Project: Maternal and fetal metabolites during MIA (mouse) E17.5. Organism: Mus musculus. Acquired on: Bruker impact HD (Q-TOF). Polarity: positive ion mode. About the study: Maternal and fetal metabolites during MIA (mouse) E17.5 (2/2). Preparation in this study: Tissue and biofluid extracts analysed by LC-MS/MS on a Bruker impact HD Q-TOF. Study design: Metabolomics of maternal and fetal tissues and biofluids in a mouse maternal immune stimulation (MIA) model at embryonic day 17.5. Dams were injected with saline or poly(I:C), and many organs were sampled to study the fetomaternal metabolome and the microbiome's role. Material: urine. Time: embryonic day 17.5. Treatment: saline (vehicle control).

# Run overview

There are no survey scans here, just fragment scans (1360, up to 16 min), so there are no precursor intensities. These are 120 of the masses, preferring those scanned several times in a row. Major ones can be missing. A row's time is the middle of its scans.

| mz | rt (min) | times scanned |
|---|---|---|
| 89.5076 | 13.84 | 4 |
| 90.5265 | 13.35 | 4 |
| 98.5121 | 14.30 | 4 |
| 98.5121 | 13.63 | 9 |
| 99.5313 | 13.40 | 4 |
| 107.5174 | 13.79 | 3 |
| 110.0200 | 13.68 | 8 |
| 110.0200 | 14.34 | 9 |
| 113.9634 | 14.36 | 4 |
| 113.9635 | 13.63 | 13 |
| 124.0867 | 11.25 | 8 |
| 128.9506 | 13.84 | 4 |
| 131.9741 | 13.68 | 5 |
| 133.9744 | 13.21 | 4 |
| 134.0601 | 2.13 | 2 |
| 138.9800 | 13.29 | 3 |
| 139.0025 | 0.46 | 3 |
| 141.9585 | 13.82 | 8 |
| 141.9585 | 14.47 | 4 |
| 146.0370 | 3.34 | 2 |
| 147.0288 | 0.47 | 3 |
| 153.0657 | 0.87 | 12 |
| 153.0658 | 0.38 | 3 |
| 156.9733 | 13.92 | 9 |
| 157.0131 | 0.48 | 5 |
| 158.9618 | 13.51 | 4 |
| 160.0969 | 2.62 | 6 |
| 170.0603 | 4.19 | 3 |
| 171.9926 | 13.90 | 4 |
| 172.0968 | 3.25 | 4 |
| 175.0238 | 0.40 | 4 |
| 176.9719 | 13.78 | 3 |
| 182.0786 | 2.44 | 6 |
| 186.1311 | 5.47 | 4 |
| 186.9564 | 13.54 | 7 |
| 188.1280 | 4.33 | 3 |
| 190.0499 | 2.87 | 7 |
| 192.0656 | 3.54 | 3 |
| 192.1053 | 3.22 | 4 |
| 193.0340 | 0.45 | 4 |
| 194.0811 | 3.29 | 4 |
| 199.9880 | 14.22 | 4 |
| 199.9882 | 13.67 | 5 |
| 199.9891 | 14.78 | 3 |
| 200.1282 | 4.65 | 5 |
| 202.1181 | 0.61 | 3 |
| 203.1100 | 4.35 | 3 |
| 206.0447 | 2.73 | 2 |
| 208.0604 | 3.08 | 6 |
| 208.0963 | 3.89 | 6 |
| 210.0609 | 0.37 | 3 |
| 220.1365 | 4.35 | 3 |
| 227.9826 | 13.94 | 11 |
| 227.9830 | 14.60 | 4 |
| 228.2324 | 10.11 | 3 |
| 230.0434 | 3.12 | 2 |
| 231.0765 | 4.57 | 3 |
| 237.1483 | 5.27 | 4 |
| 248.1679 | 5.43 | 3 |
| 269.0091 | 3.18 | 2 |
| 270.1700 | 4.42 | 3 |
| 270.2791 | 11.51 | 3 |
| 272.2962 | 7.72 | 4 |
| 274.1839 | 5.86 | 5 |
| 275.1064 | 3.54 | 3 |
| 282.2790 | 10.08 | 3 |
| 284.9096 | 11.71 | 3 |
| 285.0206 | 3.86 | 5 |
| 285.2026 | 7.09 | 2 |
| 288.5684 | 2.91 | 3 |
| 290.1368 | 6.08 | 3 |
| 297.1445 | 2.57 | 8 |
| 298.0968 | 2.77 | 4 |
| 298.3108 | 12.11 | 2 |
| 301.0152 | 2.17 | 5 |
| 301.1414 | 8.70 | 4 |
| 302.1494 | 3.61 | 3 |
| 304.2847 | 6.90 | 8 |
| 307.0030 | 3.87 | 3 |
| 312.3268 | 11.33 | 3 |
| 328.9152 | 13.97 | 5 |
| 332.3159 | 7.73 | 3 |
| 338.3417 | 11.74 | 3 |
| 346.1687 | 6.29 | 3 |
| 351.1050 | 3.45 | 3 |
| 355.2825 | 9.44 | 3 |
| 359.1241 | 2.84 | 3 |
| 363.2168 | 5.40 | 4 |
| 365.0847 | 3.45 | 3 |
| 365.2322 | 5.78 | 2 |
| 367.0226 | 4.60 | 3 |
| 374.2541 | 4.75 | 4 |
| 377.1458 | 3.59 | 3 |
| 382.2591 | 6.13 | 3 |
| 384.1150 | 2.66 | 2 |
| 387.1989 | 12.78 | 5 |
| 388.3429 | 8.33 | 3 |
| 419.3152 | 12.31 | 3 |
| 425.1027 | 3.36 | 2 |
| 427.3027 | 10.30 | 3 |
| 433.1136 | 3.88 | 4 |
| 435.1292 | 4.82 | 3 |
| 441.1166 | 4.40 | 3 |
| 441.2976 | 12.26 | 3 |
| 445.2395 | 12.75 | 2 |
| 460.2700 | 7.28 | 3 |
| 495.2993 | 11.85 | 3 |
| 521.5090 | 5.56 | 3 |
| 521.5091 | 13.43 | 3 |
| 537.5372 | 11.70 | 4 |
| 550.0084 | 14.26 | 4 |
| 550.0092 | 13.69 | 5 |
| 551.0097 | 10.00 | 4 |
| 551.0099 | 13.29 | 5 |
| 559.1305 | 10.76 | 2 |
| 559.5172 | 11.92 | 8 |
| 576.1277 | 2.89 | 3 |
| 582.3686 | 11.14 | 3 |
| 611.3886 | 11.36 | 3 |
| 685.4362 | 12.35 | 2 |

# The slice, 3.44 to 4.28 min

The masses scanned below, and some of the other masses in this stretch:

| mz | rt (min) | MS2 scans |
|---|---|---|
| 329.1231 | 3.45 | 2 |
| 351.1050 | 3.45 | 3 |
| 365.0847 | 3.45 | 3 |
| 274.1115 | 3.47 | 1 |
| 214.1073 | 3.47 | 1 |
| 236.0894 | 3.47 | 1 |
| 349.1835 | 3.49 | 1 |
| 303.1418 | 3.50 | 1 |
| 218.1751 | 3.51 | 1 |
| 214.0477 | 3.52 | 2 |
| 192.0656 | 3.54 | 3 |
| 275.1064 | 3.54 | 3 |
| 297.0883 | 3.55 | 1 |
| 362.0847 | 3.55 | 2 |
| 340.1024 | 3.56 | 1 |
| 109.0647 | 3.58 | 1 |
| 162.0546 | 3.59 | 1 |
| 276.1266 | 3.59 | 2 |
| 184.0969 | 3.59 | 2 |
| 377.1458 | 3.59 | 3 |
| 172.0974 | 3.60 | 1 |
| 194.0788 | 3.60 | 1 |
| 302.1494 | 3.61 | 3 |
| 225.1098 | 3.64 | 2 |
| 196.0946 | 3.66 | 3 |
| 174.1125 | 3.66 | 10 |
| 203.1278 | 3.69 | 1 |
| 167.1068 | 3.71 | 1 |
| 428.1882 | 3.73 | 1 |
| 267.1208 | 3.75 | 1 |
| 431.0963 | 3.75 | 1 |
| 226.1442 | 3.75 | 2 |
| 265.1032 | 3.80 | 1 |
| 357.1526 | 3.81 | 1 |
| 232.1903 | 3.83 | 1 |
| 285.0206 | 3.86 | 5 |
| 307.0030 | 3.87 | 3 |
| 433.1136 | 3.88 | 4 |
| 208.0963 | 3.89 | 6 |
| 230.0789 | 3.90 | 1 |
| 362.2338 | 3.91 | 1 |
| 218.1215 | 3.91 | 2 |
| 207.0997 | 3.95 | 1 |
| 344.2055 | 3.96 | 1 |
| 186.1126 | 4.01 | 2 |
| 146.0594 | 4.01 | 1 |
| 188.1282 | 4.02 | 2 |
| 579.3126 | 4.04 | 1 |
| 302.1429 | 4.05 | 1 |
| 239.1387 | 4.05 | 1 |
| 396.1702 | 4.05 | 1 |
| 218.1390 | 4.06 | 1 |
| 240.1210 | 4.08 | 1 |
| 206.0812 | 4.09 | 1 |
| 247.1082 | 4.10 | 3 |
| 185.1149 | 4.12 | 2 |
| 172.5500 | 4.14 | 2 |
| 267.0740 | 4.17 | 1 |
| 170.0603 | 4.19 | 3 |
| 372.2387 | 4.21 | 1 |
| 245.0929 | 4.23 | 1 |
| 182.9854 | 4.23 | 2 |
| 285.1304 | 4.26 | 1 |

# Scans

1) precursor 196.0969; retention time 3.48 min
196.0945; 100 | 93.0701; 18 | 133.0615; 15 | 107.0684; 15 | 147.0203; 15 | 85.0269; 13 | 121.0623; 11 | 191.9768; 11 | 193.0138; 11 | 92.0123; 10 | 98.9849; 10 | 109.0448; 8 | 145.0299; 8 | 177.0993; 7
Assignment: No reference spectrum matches. No formula scored well.

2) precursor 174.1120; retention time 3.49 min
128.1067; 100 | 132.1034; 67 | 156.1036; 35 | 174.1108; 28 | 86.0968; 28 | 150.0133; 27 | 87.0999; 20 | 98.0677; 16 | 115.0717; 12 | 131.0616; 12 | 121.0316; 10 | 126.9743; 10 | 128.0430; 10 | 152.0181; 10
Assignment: Ion formula C8H16NO3+; adduct and structure open. A better scan would help confirm this.

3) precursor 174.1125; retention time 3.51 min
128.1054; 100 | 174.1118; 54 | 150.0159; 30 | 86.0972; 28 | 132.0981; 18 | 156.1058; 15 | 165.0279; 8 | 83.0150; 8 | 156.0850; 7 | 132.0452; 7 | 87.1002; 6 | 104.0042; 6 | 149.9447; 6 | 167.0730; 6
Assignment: Likely formula C8H15NO3 ([M+H]+, ion C8H16NO3+).

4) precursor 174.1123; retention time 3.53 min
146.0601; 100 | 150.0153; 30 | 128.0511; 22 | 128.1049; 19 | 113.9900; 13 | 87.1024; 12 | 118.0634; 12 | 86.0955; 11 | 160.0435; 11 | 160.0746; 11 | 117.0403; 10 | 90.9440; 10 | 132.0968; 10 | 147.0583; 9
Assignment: Ion formula C8H16NO3+; adduct and structure open. A better scan would help confirm this. Some main peaks are unassigned, so the spectrum may be mixed.

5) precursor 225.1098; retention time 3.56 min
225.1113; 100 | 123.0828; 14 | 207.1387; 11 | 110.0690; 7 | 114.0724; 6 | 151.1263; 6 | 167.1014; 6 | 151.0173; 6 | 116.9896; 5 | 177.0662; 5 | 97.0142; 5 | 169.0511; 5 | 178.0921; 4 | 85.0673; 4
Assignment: Tentative composition C10H18NaO4+. This ion alone may not settle the call.

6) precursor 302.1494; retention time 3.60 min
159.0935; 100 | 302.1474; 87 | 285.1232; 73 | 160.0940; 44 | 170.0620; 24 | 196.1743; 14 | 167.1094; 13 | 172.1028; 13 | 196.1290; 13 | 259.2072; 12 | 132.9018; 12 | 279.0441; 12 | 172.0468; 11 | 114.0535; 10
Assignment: Ion formula C16H20N3O3+; adduct and structure open.

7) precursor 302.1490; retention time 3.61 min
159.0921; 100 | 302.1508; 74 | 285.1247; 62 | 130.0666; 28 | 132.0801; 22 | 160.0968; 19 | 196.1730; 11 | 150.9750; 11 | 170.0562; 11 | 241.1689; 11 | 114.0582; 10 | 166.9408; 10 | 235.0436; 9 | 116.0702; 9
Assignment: Likely trp-pro, NC(Cc1c[nH]c2ccccc12)C(=O)N1CCCC1C(=O)O or a close isomer (C16H19N3O3, [M+H]+).
Fragment ions:
- 116.0702 = C5H10NO2+ (loss of C11H10N2O)
- 132.0801 = C9H10N+ (loss of C7H10N2O3)
- 159.0921 = C10H11N2+ (loss of C6H9NO3)
- 170.0562 = C6H8N3O3+ (loss of C10H12)
- 285.1247 = C16H17N2O3+ (loss of NH3)
- 302.1508 = precursor
Candidates for C16H19N3O3 [M+H]+, with the chance of each:
- trp-pro, NC(Cc1c[nH]c2ccccc12)C(=O)N1CCCC1C(=O)O: 43%
- NC(Cc1cc2ccccc2[nH]1)C(=O)N1CCCC1C(=O)O: 5%
- something else: 52%

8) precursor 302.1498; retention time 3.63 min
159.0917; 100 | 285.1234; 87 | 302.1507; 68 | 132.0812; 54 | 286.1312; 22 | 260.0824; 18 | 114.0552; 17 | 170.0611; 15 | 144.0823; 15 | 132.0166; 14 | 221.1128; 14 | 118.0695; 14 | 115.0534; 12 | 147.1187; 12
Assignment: Likely trp-pro, NC(Cc1c[nH]c2ccccc12)C(=O)N1CCCC1C(=O)O or a close isomer (C16H19N3O3, [M+H]+).
Fragment ions:
- 114.0552 = C5H8NO2+ (loss of C11H12N2O)
- 115.0534 = C9H7+ (loss of C7H13N3O3)
- 132.0812 = C9H10N+ (loss of C7H10N2O3)
- 159.0917 = C10H11N2+ (loss of C6H9NO3)
- 170.0611 = C11H8NO+ (loss of C5H12N2O2)
- 285.1234 = C16H17N2O3+ (loss of NH3)
- 302.1507 = precursor

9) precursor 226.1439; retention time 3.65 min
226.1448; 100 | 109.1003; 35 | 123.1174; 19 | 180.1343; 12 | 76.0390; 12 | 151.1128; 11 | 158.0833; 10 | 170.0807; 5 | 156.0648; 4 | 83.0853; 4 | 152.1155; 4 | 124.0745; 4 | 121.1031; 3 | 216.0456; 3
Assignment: Likely formula C12H19NO3 ([M+H]+, ion C12H20NO3+).
Fragment ions:
- 76.0390 = C2H6NO2+ (loss of C10H14O)
- 83.0853 = C6H11+ (loss of C6H9NO3)
- 109.1003 = C8H13+ (loss of C4H7NO3)
- 123.1174 = C9H15+ (loss of C3H5NO3)
- 124.0745 = C7H10NO+ (loss of C5H10O2)
- 151.1128 = C10H15O+ (loss of C2H5NO2)
- 156.0648 = C7H10NO3+ (loss of C5H10)
- 170.0807 = C8H12NO3+ (loss of C4H8)
- 226.1448 = precursor

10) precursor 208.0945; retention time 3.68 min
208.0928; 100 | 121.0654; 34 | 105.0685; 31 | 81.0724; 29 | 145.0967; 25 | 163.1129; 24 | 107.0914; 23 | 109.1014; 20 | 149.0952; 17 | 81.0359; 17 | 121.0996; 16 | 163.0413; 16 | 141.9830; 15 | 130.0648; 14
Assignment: Ion formula C9H15NNaO3+; adduct and structure open. This ion alone may not settle the call. Some main peaks are unassigned, so the spectrum may be mixed.

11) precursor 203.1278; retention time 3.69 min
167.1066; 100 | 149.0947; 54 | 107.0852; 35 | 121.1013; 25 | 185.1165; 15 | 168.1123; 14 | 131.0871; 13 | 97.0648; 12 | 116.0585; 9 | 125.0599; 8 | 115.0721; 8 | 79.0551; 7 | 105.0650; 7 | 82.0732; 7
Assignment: Tentative composition C10H19O4+. A better scan would help confirm this.
Fragment ions:
- 79.0551 = C6H7+
- 97.0648 = C6H9O+ (loss of C4H10O3)
- 107.0852 = C8H11+
- 121.1013 = C9H13+
- 125.0599 = C7H9O2+
- 167.1066 = C10H15O2+ (loss of 2 H2O)
- 185.1165 = C10H17O3+ (loss of H2O)

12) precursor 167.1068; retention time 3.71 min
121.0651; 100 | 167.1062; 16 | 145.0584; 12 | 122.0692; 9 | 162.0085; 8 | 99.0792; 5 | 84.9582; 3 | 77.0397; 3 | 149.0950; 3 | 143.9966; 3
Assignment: Tentative composition C10H15O2+. A better scan would help confirm this.
Fragment ions:
- 99.0792 = C6H11O+ (loss of C4H4O)
- 121.0651 = C8H9O+ (loss of C2H6O)
- 167.1062 = precursor

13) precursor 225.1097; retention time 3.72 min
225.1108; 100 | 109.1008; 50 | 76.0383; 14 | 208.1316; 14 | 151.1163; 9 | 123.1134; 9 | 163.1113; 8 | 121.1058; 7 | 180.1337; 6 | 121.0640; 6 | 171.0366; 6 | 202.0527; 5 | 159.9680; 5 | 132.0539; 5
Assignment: Tentative composition C10H18NaO4+.

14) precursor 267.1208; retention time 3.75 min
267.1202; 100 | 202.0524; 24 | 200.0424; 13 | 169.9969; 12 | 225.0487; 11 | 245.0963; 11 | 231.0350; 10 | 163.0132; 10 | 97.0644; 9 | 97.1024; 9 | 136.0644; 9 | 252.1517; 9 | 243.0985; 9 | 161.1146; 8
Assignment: Tentative composition C12H20NaO5+. This ion alone may not settle the call.

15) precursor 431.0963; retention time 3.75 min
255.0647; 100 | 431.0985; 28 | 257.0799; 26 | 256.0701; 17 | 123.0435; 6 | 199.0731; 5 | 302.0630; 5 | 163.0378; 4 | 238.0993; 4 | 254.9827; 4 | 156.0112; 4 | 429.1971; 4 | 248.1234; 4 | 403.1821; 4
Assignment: Likely formula C21H18O10 ([M+H]+, ion C21H19O10+). Likely class: Isoflavonoids.
Fragment ions:
- 123.0435 = C7H7O2+
- 163.0378 = C9H7O3+
- 255.0647 = C15H11O4+ (loss of C6H8O6)
- 257.0799 = C15H13O4+ (loss of C6H6O6)
- 431.0985 = precursor
Candidates for C21H18O10 [M+H]+, with the chance of each:
- daidzein-7-o-glucuronide, O=C(O)C1OC(Oc2ccc3c(=O)c(-c4ccc(O)cc4)coc3c2)C(O)C(O)C1O: 45%
- Daidzein 4'-O-glucuronide, O=C(O)C1OC(Oc2ccc(-c3coc4cc(O)ccc4c3=O)cc2)C(O)C(O)C1O: 5%
- something else: 50%

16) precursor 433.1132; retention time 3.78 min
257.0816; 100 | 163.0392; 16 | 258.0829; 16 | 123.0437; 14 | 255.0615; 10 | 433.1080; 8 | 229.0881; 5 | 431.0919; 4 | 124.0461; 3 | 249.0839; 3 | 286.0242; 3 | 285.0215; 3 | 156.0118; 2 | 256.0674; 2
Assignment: Tentative composition C21H21O10+. A better scan would help confirm this.
Fragment ions:
- 123.0437 = C7H7O2+
- 163.0392 = C9H7O3+
- 257.0816 = C15H13O4+ (loss of C6H8O6)
- 433.1080 = precursor

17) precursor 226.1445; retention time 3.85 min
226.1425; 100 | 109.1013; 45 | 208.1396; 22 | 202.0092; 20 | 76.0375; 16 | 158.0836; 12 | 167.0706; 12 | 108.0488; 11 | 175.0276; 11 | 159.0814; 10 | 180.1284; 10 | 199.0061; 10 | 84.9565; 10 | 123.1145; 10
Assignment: Tentative composition C12H20NO3+.

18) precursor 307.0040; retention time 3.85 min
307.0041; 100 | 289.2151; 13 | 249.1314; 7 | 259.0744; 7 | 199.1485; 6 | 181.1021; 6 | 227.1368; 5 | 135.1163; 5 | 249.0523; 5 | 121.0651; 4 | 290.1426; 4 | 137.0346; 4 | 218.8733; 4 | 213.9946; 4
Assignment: Ion formula C10H9ClN4NaO2S+; adduct and structure open. This ion alone may not settle the call.

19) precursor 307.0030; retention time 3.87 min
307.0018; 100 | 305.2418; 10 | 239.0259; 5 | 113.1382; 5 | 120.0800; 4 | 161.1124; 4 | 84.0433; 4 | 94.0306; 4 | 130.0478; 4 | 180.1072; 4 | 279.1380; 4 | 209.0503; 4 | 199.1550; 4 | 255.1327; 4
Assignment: Ion formula C10H9ClN4NaO2S+; adduct and structure open. This ion alone may not settle the call.

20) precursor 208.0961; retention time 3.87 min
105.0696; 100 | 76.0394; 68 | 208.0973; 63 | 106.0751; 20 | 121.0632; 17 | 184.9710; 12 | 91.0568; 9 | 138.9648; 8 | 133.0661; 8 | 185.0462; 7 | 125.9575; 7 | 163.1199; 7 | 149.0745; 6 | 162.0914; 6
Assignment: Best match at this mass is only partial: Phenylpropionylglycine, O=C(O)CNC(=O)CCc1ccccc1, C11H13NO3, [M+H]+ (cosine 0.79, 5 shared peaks). Formula candidates: C11H14NO3+, score 0.58. If right, neutral C11H13NO3, [M+H]+. If C11H14NO3+: assigned product ions: 162.0914 C10H12NO+, 133.0661 C9H9O+, 105.0696 C8H9+, 76.0394 C2H6NO2+.

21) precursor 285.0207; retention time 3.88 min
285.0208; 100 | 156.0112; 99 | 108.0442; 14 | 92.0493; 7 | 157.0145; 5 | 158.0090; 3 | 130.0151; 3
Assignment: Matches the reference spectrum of Sulfachloropyridazine. Formula C10H9ClN4O2S, ion [M+H]+, structure Nc1ccc(S(=O)(=O)Nc2ccc(Cl)nn2)cc1. Alternative with the same formula: Sulfaclozine (Nc1ccc(S(=O)(=O)Nc2cncc(Cl)n2)cc1).
Fragment ions:
- 92.0493 = C6H6N+ (loss of C4H4ClN3O2S)
- 108.0442 = C6H6NO+ (loss of C4H4ClN3OS)
- 156.0112 = C6H6NO2S+ (loss of C4H4ClN3)
- 285.0208 = precursor

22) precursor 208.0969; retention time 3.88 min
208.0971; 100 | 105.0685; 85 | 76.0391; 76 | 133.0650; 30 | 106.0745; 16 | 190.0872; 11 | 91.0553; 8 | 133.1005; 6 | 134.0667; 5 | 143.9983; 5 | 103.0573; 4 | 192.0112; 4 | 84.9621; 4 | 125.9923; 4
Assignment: Ion formula C11H14NO3+; adduct and structure open. A better scan would help confirm this.
Fragment ions:
- 76.0391 = C2H6NO2+ (loss of C9H8O)
- 91.0553 = C7H7+ (loss of C4H7NO3)
- 133.0650 = C9H9O+ (loss of C2H5NO2)
- 133.1005 = C10H13+ (loss of CHNO3)
- 190.0872 = C11H12NO2+ (loss of H2O)
- 208.0971 = precursor

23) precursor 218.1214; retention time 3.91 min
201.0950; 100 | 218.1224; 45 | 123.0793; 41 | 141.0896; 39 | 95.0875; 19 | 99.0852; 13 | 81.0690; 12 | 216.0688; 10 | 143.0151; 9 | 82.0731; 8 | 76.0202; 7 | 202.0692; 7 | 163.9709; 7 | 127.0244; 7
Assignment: Tentative composition C10H20NO2S+.
Fragment ions:
- 76.0202 = C2H6NS+ (loss of C8H14O2)
- 81.0690 = C6H9+ (loss of C4H11NO2S)
- 123.0793 = C8H11O+
- 201.0950 = C10H17O2S+ (loss of NH3)
- 218.1224 = precursor

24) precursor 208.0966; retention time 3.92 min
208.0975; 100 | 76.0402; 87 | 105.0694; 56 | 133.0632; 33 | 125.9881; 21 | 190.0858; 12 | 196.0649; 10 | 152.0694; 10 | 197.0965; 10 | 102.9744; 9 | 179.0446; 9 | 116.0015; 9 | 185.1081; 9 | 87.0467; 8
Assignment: [M+H]+ of C11H13NO3, probably N-acetylphenylalanine, CC(=O)NC(Cc1ccccc1)C(=O)O. A better scan would help confirm this.
Fragment ions:
- 76.0402 = C2H6NO2+ (loss of C9H8O)
- 105.0694 = C8H9+ (loss of C3H5NO3)
- 152.0694 = C8H10NO2+ (loss of C3H4O)
- 190.0858 = C11H12NO2+ (loss of H2O)
- 208.0975 = precursor
Candidates for C11H13NO3 [M+H]+, with the chance of each:
- N-acetylphenylalanine, CC(=O)NC(Cc1ccccc1)C(=O)O: 86%
- something else: 14%

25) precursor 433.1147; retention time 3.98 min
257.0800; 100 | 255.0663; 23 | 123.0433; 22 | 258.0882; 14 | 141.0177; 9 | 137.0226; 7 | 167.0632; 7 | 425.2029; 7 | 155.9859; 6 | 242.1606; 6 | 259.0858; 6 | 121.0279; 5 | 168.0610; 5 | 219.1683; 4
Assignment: Tentative composition C21H21O10+.
Fragment ions:
- 121.0279 = C7H5O2+
- 123.0433 = C7H7O2+
- 137.0226 = C7H5O3+
- 141.0177 = C6H5O4+
- 255.0663 = C15H11O4+ (loss of C6H10O6)
- 257.0800 = C15H13O4+ (loss of C6H8O6)

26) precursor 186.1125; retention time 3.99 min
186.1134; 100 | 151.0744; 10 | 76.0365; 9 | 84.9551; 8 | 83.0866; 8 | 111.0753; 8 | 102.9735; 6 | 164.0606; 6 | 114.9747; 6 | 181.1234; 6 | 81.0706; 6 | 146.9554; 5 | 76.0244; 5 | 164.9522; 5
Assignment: Ion formula C9H16NO3+; adduct and structure open.

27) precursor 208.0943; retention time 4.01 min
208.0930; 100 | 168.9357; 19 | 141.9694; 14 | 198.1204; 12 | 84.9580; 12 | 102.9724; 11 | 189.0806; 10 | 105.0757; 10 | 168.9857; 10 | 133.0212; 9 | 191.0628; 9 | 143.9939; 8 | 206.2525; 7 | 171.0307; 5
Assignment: Ion formula C9H15NNaO3+; adduct and structure open. This ion alone may not settle the call.

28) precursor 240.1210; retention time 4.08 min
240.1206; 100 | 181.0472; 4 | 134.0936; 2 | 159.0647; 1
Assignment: Likely formula C10H19NO4 ([M+Na]+, ion C10H19NNaO4+).
Fragment ions:
- 134.0936 = C7H13NNa+ (loss of C3H6O4)
- 159.0647 = C7H11O4+ (loss of C3H8NNa)
- 181.0472 = C7H10NaO4+ (loss of C3H9N)
- 240.1206 = precursor
Candidates for C10H19NO4 [M+Na]+, with the chance of each:
- Propionylcarnitine, CCC(=O)OC(CC(=O)[O-])C[N+](C)(C)C: 43%
- something else: 57%

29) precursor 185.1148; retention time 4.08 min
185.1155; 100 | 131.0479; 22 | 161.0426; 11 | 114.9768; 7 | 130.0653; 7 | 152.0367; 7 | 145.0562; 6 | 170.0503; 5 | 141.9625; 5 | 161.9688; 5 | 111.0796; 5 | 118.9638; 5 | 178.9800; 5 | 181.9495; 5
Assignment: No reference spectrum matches. No formula scored well.

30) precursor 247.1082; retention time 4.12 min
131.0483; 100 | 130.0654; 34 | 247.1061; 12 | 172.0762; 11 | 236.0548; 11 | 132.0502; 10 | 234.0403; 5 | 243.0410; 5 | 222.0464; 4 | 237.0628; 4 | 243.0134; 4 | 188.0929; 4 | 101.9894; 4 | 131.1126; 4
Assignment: Likely formula C13H14N2O3 ([M+H]+, ion C13H15N2O3+).
Fragment ions:
- 130.0654 = C9H8N+ (loss of C4H7NO3)
- 131.0483 = C9H7O+ (loss of C4H8N2O2)
- 172.0762 = C11H10NO+ (loss of C2H5NO2)
- 247.1061 = precursor

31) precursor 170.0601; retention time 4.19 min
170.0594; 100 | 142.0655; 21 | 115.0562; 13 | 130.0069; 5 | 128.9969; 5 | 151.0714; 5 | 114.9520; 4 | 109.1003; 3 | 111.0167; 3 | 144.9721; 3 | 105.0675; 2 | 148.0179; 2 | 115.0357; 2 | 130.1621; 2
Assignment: Tentative composition C11H8NO+.

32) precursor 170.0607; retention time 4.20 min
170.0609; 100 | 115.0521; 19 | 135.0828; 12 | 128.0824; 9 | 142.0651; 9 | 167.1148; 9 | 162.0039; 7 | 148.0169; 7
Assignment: Ion formula C11H8NO+; adduct and structure open. A better scan would help confirm this.

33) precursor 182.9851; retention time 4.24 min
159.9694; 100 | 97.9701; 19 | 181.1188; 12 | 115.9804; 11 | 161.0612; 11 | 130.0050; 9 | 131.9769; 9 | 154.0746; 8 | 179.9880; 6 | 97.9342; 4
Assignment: Reads as inorganic or metal-containing ion.

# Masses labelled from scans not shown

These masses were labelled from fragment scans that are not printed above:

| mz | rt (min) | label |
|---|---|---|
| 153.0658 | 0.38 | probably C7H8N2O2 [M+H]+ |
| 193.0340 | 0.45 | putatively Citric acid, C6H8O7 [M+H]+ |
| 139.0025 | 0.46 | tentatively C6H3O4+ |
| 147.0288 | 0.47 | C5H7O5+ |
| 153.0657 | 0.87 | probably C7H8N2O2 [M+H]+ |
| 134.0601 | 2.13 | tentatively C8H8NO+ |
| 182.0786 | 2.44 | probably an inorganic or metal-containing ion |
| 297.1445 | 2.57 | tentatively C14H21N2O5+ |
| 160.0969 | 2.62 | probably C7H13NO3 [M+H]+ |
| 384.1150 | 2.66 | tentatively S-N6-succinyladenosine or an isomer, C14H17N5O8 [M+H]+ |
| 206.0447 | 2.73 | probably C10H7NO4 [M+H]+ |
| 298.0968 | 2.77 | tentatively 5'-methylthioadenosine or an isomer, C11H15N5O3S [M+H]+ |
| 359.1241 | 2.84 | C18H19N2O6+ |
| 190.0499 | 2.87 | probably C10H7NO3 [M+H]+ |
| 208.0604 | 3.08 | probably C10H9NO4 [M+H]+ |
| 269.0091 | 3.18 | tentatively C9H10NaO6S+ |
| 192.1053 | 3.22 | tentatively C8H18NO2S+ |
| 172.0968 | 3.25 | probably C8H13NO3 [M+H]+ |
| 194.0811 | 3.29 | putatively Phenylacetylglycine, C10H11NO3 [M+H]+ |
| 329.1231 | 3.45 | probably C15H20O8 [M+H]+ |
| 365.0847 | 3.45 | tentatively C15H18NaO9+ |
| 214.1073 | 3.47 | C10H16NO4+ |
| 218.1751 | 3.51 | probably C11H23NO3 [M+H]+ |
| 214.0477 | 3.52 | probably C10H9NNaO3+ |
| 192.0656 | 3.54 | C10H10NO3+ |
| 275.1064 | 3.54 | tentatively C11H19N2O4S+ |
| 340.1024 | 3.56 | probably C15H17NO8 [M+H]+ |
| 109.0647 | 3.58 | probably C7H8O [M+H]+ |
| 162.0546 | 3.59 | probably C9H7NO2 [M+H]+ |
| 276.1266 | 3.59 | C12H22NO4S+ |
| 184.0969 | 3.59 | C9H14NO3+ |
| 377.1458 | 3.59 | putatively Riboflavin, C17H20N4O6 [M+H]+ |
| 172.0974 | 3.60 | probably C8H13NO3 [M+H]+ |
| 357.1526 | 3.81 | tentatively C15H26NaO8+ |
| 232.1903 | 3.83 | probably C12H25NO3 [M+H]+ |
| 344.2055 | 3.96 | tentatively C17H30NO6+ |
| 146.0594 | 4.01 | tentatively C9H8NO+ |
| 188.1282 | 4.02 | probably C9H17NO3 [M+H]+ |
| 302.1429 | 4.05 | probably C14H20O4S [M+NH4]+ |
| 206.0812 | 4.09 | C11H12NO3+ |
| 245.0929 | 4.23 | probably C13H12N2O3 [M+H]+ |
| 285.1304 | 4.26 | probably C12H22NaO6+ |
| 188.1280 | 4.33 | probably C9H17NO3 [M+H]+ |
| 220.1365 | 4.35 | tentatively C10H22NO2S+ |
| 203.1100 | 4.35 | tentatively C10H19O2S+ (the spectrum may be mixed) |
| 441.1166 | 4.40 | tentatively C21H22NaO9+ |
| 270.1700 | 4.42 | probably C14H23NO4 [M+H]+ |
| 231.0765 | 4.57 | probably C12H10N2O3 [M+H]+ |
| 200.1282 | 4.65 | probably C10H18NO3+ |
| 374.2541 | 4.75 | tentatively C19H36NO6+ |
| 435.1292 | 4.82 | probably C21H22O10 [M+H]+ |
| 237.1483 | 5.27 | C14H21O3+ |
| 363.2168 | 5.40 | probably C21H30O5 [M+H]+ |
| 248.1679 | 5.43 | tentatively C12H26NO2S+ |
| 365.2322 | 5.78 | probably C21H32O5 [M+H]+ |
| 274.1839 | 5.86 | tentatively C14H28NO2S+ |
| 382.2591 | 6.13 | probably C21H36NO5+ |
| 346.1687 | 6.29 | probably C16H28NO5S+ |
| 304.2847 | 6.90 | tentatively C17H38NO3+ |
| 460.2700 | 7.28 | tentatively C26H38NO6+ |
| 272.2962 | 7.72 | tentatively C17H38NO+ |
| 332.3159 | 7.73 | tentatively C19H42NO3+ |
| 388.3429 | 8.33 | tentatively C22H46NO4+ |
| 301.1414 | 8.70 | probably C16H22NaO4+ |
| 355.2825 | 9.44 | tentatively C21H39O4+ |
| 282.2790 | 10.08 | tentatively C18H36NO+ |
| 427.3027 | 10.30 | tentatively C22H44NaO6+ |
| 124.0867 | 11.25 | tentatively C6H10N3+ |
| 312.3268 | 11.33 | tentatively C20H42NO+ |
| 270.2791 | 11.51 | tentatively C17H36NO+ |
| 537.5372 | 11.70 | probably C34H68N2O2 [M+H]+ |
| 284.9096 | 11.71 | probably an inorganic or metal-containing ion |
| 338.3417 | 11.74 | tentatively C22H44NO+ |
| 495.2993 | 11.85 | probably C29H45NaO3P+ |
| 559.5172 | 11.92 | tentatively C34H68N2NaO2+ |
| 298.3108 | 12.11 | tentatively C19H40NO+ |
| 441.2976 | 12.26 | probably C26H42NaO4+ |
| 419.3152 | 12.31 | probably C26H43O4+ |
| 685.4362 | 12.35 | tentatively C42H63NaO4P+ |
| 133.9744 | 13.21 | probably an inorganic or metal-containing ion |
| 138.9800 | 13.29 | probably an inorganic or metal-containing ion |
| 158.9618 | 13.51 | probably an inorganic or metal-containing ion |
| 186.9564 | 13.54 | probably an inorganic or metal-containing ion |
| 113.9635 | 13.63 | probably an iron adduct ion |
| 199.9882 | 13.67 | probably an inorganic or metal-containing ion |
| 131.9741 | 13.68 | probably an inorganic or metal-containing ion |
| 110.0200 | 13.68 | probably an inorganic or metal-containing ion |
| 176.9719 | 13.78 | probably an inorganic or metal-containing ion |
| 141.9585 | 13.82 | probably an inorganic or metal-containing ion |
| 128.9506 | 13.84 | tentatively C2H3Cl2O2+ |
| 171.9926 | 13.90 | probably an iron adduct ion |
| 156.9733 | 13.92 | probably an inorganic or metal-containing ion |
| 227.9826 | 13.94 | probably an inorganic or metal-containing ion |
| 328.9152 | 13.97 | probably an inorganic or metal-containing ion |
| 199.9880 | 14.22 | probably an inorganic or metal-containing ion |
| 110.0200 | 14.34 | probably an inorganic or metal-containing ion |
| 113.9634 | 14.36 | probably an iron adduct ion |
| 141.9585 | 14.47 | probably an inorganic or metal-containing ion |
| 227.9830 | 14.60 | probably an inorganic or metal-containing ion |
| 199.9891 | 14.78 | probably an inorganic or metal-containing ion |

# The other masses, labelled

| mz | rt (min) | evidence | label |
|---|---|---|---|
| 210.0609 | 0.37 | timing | probably [M+NH4]+ of the molecule that gives 193.0340 (putatively Citric acid) |
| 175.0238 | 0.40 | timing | probably [M+H-H2O]+ of the molecule that gives 193.0340 (putatively Citric acid) |
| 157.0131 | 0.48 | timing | probably [M+H-2H2O]+ of the molecule that gives 193.0340 (putatively Citric acid) |
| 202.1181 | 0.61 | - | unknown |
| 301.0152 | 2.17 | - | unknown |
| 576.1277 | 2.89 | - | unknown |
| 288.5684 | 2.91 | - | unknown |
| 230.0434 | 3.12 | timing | probably [M+Na]+ of the molecule that gives 208.0604 (C10H9NO4) |
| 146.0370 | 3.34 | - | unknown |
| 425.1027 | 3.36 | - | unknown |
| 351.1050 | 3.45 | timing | probably [M+Na]+ of the molecule that gives 329.1231 (C15H20O8) |
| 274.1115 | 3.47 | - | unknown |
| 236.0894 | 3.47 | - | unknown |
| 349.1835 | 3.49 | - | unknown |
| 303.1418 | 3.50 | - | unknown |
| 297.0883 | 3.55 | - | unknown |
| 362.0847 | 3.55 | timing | probably [M+Na]+ of the molecule that gives 340.1024 (C15H17NO8) |
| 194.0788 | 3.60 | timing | probably [M+Na]+ of the molecule that gives 172.0974 (C8H13NO3) |
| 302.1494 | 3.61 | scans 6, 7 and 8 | likely trp-pro or an isomer, C16H19N3O3 [M+H]+ |
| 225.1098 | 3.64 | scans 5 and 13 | tentatively C10H18NaO4+ |
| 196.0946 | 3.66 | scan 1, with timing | probably [M+Na]+ of the molecule that gives 174.1125 (C8H15NO3) |
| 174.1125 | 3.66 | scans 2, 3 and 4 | probably C8H15NO3 [M+H]+ |
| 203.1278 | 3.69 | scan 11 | tentatively C10H19O4+ |
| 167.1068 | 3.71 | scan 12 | tentatively C10H15O2+ |
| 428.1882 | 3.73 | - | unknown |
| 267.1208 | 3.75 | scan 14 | tentatively C12H20NaO5+ |
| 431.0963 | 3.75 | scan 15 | probably C21H18O10 [M+H]+ |
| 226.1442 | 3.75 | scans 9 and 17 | probably C12H19NO3 [M+H]+ |
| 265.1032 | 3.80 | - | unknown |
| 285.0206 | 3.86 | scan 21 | putatively Sulfachloropyridazine or an isomer, C10H9ClN4O2S [M+H]+, often an added standard |
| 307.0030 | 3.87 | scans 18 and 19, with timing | probably [M+Na]+ of the molecule that gives 285.0206 (putatively Sulfachloropyridazine or an isomer), often an added standard |
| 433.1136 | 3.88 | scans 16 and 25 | tentatively C21H21O10+ |
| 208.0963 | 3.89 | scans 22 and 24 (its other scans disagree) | likely N-acetylphenylalanine, C11H13NO3 [M+H]+ |
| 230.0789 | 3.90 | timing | probably [M+Na]+ of the molecule that gives 208.0963 (likely N-acetylphenylalanine) |
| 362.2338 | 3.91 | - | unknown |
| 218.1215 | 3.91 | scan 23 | tentatively C10H20NO2S+ |
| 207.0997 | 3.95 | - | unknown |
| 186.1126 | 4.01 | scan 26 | probably C9H16NO3+ |
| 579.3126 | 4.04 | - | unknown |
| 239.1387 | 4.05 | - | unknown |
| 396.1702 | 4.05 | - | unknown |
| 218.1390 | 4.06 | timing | probably [M+H]+ of the molecule that gives 240.1210 (C10H19NO4) |
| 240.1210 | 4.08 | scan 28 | probably C10H19NO4 [M+Na]+ |
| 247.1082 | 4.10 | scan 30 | probably C13H14N2O3 [M+H]+ |
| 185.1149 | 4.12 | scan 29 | unknown |
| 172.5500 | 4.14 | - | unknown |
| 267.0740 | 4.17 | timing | probably [M+Na]+ of the molecule that gives 245.0929 (C13H12N2O3) |
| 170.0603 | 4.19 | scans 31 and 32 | tentatively C11H8NO+ |
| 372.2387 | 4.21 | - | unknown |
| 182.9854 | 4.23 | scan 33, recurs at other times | probably an inorganic or metal-containing ion (perhaps background, or a peak's tail) |
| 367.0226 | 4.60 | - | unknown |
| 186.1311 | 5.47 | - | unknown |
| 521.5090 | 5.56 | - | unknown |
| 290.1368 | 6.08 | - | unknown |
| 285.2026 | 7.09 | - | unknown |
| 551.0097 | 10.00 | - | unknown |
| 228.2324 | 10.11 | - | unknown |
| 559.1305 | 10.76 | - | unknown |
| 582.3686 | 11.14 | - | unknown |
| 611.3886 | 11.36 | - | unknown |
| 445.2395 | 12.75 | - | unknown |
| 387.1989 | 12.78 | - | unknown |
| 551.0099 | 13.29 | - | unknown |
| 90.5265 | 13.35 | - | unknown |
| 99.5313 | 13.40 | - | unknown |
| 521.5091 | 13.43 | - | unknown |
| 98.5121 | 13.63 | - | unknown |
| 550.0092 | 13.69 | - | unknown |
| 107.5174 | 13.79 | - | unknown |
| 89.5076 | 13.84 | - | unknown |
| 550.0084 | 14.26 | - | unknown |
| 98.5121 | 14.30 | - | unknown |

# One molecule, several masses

- At 0.45 min, 4 masses probably come from one molecule, putatively Citric acid (C6H8O7): 193.0340 [M+H]+, 210.0609 [M+NH4]+, 175.0238 [M+H-H2O]+ and 157.0131 [M+H-2H2O]+.
- At 3.08 min, 2 masses probably come from one molecule, C10H9NO4: 208.0604 [M+H]+ and 230.0434 [M+Na]+.
- At 3.45 min, 2 masses probably come from one molecule, C15H20O8: 329.1231 [M+H]+ and 351.1050 [M+Na]+.
- At 3.56 min, 2 masses probably come from one molecule, C15H17NO8: 340.1024 [M+H]+ and 362.0847 [M+Na]+.
- At 3.60 min, 2 masses probably come from one molecule, C8H13NO3: 172.0974 [M+H]+ and 194.0788 [M+Na]+.
- At 3.66 min, 2 masses probably come from one molecule, C8H15NO3: 174.1125 [M+H]+ and 196.0946 [M+Na]+.
- At 3.86 min, 2 masses probably come from one molecule, putatively Sulfachloropyridazine or an isomer (C10H9ClN4O2S), often an added standard: 285.0206 [M+H]+ and 307.0030 [M+Na]+.
- At 3.89 min, 2 masses probably come from one molecule, likely N-acetylphenylalanine (C11H13NO3): 208.0963 [M+H]+ and 230.0789 [M+Na]+.
- At 4.08 min, 2 masses probably come from one molecule, C10H19NO4: 240.1210 [M+Na]+ and 218.1390 [M+H]+.
- At 4.23 min, 2 masses probably come from one molecule, C13H12N2O3: 245.0929 [M+H]+ and 267.0740 [M+Na]+.